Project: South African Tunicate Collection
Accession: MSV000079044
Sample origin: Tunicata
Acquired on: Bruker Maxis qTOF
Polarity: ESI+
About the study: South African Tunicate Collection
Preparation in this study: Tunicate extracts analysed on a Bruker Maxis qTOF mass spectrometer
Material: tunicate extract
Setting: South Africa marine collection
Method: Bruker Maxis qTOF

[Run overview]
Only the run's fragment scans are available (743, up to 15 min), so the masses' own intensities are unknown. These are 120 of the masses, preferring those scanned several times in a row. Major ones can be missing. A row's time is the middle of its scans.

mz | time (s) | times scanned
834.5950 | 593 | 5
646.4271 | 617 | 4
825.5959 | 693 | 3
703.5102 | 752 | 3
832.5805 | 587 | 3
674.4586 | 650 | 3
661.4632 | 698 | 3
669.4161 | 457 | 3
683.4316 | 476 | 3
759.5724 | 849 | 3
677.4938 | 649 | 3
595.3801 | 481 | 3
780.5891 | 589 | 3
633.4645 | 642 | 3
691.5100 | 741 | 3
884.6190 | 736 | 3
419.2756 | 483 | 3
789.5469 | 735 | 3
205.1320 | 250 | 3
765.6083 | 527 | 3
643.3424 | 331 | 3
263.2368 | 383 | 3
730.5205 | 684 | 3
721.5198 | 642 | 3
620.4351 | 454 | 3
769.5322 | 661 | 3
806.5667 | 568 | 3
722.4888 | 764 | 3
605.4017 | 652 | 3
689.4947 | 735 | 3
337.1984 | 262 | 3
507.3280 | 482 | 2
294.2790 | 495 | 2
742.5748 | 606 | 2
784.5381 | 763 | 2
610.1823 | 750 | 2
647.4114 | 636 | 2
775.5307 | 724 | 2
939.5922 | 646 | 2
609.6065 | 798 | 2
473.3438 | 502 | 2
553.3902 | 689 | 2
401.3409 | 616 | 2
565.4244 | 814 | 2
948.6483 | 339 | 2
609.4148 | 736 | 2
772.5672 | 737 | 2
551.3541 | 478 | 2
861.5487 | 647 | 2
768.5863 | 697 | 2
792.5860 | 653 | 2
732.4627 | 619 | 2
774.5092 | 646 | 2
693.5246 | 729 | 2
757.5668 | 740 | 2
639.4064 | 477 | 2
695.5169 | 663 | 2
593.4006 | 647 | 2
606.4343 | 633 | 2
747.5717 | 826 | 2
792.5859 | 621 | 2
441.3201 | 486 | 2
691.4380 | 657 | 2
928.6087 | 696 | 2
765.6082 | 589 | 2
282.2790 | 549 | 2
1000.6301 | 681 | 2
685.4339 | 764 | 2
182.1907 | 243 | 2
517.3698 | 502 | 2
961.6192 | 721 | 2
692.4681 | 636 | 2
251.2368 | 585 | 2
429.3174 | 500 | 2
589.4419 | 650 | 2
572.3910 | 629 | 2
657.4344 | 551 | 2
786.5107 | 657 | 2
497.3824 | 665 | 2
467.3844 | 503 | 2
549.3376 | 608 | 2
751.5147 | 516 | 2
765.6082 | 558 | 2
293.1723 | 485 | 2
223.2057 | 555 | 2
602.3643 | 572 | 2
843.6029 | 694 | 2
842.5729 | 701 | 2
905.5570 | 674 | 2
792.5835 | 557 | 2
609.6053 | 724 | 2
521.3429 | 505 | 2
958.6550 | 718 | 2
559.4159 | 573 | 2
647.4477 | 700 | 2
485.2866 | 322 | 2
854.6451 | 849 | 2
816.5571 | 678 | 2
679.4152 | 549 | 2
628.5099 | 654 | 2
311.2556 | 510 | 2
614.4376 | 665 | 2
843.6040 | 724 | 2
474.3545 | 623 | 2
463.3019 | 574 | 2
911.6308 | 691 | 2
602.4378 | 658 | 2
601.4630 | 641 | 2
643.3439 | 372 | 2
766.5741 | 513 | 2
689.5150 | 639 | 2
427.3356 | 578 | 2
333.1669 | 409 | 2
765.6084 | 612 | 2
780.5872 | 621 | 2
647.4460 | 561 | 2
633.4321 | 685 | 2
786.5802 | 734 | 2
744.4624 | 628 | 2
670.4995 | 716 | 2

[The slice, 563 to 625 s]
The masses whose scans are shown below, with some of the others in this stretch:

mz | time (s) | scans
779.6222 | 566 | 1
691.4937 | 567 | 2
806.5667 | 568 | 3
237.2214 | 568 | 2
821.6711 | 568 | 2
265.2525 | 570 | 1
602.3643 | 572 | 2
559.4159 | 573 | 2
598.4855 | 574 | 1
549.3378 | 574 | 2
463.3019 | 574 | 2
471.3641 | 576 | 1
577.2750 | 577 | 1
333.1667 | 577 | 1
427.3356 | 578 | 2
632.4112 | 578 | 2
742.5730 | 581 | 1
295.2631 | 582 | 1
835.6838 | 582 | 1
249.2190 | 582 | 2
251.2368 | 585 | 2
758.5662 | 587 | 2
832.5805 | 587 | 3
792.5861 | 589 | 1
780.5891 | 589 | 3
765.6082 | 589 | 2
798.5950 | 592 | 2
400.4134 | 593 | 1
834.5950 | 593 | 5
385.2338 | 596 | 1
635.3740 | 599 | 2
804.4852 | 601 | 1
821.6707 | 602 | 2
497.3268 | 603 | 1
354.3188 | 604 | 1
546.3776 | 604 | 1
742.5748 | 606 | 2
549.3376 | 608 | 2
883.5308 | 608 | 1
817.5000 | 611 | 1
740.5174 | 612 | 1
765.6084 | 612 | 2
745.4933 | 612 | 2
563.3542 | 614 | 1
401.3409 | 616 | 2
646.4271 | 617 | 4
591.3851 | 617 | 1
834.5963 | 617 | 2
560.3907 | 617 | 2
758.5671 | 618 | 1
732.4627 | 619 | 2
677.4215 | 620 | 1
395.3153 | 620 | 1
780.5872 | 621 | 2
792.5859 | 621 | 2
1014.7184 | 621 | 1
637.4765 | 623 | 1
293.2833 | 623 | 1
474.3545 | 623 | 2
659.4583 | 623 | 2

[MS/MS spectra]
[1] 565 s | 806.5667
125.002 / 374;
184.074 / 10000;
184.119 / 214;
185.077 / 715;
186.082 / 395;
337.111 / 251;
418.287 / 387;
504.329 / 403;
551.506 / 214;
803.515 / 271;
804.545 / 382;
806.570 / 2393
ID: Level 3: PC 38:6 | C46H80NO8P | [M+H]+.
Annotated peaks:
- 184.074: C5H15NO4P+
- 806.570: C46H81NO8P+ (precursor)

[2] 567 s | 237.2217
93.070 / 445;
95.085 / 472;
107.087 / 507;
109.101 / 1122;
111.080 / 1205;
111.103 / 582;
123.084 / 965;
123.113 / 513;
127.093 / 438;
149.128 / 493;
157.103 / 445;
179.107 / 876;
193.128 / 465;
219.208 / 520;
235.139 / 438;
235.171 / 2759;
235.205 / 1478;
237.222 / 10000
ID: Best ion formula, uncertain: C16H29O+.

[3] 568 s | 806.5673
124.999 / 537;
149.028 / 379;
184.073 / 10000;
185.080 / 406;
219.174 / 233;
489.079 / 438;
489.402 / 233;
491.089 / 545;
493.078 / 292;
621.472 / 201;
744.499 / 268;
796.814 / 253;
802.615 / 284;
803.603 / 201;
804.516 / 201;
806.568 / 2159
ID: PC 38:6, C46H80NO8P, [M+H]+; phosphatidylcholine by its class-specific fragments.
Annotated peaks:
- 124.999: C2H6O4P+
- 184.073: C5H15NO4P+
- 806.568: C46H81NO8P+ (precursor)

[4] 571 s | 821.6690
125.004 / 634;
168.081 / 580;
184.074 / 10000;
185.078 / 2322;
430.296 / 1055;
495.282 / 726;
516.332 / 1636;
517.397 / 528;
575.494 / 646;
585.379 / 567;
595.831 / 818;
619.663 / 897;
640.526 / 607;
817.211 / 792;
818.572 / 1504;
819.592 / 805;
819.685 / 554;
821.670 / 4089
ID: Best ion formula, uncertain: C45H94N2O8P+.
Annotated peaks:
- 168.081: C12H10N+
- 184.074: C5H15NO4P+
- 575.494: C32H68N2O4P+
- 640.526: C34H75NO7P+
- 821.670: C45H94N2O8P+ (precursor)

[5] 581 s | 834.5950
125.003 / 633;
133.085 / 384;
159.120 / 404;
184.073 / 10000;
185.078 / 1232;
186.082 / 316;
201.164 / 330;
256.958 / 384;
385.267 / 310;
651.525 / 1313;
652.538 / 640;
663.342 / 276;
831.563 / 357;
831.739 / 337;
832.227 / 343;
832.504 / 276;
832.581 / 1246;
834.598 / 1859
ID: Lipid PC 40:6 (C48H84NO8P, [M+H]+); chains and positions are not fixed.
Annotated peaks:
- 184.073: C5H15NO4P+
- 834.598: C48H85NO8P+ (precursor)

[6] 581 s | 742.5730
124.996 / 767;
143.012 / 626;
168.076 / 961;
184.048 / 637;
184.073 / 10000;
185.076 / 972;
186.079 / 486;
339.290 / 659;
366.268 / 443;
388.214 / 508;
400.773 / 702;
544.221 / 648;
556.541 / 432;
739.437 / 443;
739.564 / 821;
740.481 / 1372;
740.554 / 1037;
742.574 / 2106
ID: ether phosphatidylcholine; PC O-34:3; C42H80NO7P; [M+H]+. Only the total of carbons and double bonds is known.
Annotated peaks:
- 184.073: C5H15NO4P+
- 339.290: C21H39O3+
- 742.574: C42H81NO7P+ (precursor)

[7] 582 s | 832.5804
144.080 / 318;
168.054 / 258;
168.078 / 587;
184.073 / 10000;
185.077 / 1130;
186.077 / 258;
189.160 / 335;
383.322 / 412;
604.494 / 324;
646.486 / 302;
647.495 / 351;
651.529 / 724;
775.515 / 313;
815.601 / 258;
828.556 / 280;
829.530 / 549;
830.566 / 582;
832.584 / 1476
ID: C48H83NO8P+; most likely C48H82NO8P as [M+H]+. No structure assigned. Likely class: Glycerophospholipids. This scan alone may not settle the call.
Annotated peaks:
- 168.078: C5H15NO3P+
- 184.073: C5H15NO4P+
- 832.584: C48H83NO8P+ (precursor)

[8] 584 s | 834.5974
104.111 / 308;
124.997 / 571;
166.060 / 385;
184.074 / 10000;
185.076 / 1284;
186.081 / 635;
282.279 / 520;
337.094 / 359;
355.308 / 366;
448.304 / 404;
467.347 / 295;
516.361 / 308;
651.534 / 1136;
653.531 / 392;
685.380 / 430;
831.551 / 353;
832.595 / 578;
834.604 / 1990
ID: phosphatidylcholine; PC 40:6; C48H84NO8P; [M+H]+.
Annotated peaks:
- 184.074: C5H15NO4P+
- 282.279: C18H36NO+
- 834.604: C48H85NO8P+ (precursor)

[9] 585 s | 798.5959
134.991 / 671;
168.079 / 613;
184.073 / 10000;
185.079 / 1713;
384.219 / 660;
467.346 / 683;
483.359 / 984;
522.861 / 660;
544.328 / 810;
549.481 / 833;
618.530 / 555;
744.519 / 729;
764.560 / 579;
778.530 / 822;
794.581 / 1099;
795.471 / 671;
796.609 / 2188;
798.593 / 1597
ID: Best ion formula, uncertain: C45H85NO8P+. Likely class: Glycerophospholipids.
Annotated peaks:
- 168.079: C5H15NO3P+
- 184.073: C5H15NO4P+
- 384.219: C23H30NO4+
- 483.359: C28H52O4P+
- 764.560: C44H79NO7P+
- 798.593: C45H85NO8P+ (precursor)

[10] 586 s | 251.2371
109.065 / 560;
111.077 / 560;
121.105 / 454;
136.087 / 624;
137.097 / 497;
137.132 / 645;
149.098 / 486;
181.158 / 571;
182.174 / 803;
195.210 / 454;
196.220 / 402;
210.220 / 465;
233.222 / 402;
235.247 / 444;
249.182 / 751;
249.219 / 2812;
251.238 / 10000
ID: Best ion formula, uncertain: C17H31O+.

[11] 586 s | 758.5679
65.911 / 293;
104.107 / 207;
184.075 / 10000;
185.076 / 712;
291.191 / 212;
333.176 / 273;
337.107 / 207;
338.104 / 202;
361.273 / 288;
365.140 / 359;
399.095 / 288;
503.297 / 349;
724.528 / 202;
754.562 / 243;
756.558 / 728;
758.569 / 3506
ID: Fragments are those of a phosphatidylcholine. Mass fits PC 34:2, C42H80NO8P, as [M+H]+.

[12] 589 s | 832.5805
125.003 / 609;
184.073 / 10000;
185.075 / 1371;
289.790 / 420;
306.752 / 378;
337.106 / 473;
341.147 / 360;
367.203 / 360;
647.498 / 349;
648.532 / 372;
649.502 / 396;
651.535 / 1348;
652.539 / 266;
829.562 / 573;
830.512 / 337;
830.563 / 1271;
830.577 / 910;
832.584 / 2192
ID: phosphatidylcholine; PC 40:7; C48H82NO8P; [M+H]+.
Annotated peaks:
- 184.073: C5H15NO4P+

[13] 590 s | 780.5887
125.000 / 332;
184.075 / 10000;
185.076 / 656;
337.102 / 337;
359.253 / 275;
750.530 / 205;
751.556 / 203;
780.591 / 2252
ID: The ion is C45H83NO7P+. Likely class: Glycerophospholipids.

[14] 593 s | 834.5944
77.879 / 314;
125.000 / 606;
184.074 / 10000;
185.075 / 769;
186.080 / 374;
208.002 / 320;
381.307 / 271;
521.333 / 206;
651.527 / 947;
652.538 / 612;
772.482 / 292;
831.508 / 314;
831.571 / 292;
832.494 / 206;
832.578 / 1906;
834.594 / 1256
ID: Lipid PC 40:6 (C48H84NO8P, [M+H]+); chains and positions are not fixed.
Annotated peaks:
- 125.000: C2H6O4P+
- 184.074: C5H15NO4P+
- 834.594: C48H85NO8P+ (precursor)

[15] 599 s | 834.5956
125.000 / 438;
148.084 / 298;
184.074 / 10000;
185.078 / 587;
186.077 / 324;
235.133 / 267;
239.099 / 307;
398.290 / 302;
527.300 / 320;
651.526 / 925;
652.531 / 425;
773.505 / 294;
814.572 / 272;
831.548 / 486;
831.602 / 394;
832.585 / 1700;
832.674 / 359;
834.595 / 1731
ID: [M+H]+ of PC 40:6, C48H84NO8P (rule-based lipid annotation).
Annotated peaks:
- 125.000: C2H6O4P+
- 184.074: C5H15NO4P+
- 834.595: C48H85NO8P+ (precursor)

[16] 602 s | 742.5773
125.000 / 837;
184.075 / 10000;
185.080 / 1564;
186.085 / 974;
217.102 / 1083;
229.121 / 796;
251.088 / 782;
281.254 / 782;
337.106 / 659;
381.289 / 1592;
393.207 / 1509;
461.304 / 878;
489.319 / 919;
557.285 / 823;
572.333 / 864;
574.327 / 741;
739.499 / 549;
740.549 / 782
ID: ether phosphatidylcholine; PC O-34:3; C42H80NO7P; [M+H]+.
Annotated peaks:
- 125.000: C2H6O4P+
- 217.102: C17H13+
- 461.304: C24H46O6P+

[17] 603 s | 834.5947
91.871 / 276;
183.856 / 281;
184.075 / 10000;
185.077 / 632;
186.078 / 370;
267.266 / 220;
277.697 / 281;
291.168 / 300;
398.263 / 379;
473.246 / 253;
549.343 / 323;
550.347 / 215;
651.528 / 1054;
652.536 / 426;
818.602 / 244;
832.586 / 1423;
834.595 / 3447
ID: Lipid PC 40:6 (C48H84NO8P, [M+H]+); chains and positions are not fixed.

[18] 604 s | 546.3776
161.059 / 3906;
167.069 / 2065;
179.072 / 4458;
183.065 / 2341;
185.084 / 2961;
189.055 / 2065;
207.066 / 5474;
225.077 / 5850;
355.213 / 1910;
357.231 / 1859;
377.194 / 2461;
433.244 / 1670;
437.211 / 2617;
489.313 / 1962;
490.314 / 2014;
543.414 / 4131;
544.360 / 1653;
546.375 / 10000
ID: Losses from the precursor: C4H8 to 490.314. Candidate ion formulas, none certain: C32H52NO6+ 0.26. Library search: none.

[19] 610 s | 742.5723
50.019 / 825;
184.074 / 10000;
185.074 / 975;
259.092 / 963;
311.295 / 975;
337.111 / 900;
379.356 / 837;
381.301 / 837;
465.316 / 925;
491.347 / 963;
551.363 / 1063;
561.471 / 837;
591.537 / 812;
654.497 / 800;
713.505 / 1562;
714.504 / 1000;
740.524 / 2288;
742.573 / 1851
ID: ether phosphatidylcholine; PC O-34:3; C42H80NO7P; [M+H]+.
Annotated peaks:
- 184.074: C5H15NO4P+
- 259.092: C8H20O7P+
- 311.295: C20H39O2+
- 379.356: C25H47O2+
- 381.301: C23H41O4+
- 491.347: C26H52O6P+
- 591.537: C38H71O4+
- 654.497: C41H69NO3P+
- 742.573: C42H81NO7P+ (precursor)

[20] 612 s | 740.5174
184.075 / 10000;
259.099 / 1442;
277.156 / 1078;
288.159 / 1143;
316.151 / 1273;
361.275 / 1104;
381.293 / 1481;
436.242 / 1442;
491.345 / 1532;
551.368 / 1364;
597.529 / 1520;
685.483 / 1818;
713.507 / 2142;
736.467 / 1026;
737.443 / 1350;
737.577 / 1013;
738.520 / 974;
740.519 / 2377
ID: Best ion formula, uncertain: C41H75NO8P+.
Annotated peaks:
- 259.099: C15H15O4+
- 277.156: C13H26O4P+
- 316.151: C11H27NO7P+
- 361.275: C23H37O3+
- 551.368: C28H56O8P+
- 597.529: C40H69O3+
- 685.483: C38H70O8P+
- 713.507: C40H74O8P+
- 740.519: C41H75NO8P+ (precursor)

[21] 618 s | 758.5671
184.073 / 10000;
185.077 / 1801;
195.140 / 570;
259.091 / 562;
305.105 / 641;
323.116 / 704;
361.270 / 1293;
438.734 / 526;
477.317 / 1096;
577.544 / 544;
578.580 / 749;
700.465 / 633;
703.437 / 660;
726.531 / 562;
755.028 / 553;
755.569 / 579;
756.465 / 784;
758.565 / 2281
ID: Level 3: PC 34:2 | C42H80NO8P | [M+H]+.
Annotated peaks:
- 184.073: C5H15NO4P+
- 195.140: C12H19O2+
- 758.565: C42H81NO8P+ (precursor)

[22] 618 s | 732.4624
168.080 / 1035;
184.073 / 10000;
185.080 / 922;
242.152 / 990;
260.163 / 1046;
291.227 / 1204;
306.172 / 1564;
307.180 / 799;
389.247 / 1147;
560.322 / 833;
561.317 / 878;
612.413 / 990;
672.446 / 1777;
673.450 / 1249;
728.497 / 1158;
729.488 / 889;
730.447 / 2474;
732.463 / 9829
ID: Precursor ion composition C41H67NO8P+; no structure assigned.
Annotated peaks:
- 184.073: C5H15NO4P+
- 242.152: C9H25NO4P+
- 260.163: C16H22NO2+
- 306.172: C17H24NO4+
- 732.463: C41H67NO8P+ (precursor)

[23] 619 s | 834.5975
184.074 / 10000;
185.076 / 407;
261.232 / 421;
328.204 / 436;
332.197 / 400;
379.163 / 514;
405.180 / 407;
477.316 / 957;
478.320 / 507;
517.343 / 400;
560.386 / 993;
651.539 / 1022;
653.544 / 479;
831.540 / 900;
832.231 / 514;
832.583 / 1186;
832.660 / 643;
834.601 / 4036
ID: PC 40:6, C48H84NO8P, [M+H]+; phosphatidylcholine by its class-specific fragments.
Annotated peaks:
- 184.074: C5H15NO4P+
- 328.204: C17H31NO3P+
- 332.197: C16H31NO4P+
- 477.316: C28H46O4P+
- 517.343: C31H50O4P+
- 560.386: C33H55NO4P+
- 651.539: C43H71O4+
- 834.601: C48H85NO8P+ (precursor)

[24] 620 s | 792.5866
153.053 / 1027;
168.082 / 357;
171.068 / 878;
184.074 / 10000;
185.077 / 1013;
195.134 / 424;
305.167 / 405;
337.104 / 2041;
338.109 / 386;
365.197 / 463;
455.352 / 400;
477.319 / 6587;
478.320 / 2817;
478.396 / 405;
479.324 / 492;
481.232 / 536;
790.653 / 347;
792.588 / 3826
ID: Level 3: PC O-38:6 | C46H82NO7P | [M+H]+.
Annotated peaks:
- 184.074: C5H15NO4P+
- 792.588: C46H83NO7P+ (precursor)

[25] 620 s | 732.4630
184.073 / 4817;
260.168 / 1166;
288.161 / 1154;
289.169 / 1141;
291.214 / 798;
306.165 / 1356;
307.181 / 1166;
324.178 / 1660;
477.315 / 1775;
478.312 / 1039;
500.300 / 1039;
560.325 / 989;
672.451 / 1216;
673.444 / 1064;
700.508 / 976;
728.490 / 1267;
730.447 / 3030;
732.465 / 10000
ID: The ion is best explained as C41H67NO8P+.
Annotated peaks:
- 184.073: C5H15NO4P+
- 288.161: C17H22NO3+
- 291.214: C22H27+
- 477.315: C28H46O4P+
- 478.312: C27H45NO4P+
- 732.465: C41H67NO8P+ (precursor)

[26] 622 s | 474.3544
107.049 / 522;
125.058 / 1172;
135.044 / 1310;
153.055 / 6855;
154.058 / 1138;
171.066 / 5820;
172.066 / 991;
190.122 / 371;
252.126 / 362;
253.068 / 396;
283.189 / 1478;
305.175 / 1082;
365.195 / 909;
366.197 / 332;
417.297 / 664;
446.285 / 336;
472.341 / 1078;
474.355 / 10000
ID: Best ion formula, uncertain: C29H48NO4+. This scan alone may not settle the call.
Annotated peaks:
- 107.049: C7H7O+
- 135.044: C8H7O2+
- 153.055: C8H9O3+
- 171.066: C8H11O4+
- 190.122: C12H16NO+
- 283.189: C16H27O4+
- 305.175: C18H25O4+
- 417.297: C26H41O4+
- 474.355: C29H48NO4+ (precursor)

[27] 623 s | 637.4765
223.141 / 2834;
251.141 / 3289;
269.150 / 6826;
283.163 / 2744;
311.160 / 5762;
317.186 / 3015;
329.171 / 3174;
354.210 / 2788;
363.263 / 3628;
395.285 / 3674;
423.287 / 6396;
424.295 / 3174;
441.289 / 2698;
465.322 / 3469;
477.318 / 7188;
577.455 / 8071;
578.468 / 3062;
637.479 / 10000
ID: C36H65N2O7+; most likely C36H64N2O7 as [M+H]+. No structure assigned. Another ion of the same compound would help confirm this.
Annotated peaks:
- 251.141: C13H19N2O3+
- 269.150: C13H21N2O4+
- 311.160: C15H23N2O5+
- 317.186: C18H25N2O3+
- 329.171: C15H25N2O6+
- 363.263: C21H35N2O3+
- 423.287: C23H39N2O5+
- 441.289: C24H41O7+
- 465.322: C27H45O6+
- 477.318: C28H45O6+
- 577.455: C34H61N2O5+
- 637.479: C36H65N2O7+ (precursor)

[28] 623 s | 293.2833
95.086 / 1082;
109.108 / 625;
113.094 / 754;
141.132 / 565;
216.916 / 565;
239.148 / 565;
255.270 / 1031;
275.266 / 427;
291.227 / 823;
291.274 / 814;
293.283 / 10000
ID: Best ion formula, uncertain: C20H37O+.

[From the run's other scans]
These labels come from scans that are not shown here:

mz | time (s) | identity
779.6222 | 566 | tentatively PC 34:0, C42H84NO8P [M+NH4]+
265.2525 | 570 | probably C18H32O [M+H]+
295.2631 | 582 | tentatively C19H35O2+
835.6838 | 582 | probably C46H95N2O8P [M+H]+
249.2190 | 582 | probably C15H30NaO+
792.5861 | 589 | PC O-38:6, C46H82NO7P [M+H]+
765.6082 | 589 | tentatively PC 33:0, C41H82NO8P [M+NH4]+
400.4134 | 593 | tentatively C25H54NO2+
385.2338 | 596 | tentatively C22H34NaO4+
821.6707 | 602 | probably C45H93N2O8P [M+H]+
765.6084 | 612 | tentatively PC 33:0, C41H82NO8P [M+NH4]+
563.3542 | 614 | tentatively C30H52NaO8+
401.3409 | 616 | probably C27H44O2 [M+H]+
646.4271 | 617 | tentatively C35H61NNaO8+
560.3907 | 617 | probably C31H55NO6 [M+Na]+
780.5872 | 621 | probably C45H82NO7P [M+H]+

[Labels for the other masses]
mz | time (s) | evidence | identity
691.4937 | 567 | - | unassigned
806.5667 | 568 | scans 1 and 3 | PC 38:6, C46H80NO8P [M+H]+
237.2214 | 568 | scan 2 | tentatively C16H29O+
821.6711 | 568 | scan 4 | tentatively C45H94N2O8P+
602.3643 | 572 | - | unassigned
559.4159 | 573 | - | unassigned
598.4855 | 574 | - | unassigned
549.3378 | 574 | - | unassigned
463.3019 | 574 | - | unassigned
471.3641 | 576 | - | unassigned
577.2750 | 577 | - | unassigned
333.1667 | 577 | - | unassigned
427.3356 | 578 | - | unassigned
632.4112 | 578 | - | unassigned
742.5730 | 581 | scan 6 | PC O-34:3, C42H80NO7P [M+H]+
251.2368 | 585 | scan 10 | tentatively C17H31O+
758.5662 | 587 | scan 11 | PC 34:2, C42H80NO8P [M+H]+
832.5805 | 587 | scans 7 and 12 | PC 40:7, C48H82NO8P [M+H]+
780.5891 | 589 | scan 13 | C45H83NO7P+
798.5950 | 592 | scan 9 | tentatively C45H85NO8P+
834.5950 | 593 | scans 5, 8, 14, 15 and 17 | PC 40:6, C48H84NO8P [M+H]+
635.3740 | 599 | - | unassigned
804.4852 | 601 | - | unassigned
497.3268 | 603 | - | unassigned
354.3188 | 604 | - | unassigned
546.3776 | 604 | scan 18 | unassigned
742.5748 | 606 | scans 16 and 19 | PC O-34:3, C42H80NO7P [M+H]+
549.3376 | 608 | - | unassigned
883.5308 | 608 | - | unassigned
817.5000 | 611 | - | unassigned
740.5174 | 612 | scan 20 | tentatively C41H75NO8P+
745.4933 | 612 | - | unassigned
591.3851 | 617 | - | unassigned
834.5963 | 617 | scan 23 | PC 40:6, C48H84NO8P [M+H]+
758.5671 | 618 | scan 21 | PC 34:2, C42H80NO8P [M+H]+
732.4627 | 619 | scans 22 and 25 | C41H67NO8P+
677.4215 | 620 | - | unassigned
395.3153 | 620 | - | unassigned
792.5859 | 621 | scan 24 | PC O-38:6, C46H82NO7P [M+H]+
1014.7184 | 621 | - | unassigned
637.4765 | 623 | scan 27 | probably C36H64N2O7 [M+H]+
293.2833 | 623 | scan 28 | tentatively C20H37O+
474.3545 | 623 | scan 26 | tentatively C29H48NO4+
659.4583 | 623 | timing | probably [M+Na]+ of the molecule that gives 637.4765 (C36H64N2O7)

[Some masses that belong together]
- At 623 s, 2 masses probably come from one molecule, C36H64N2O7: 637.4765 [M+H]+ and 659.4583 [M+Na]+.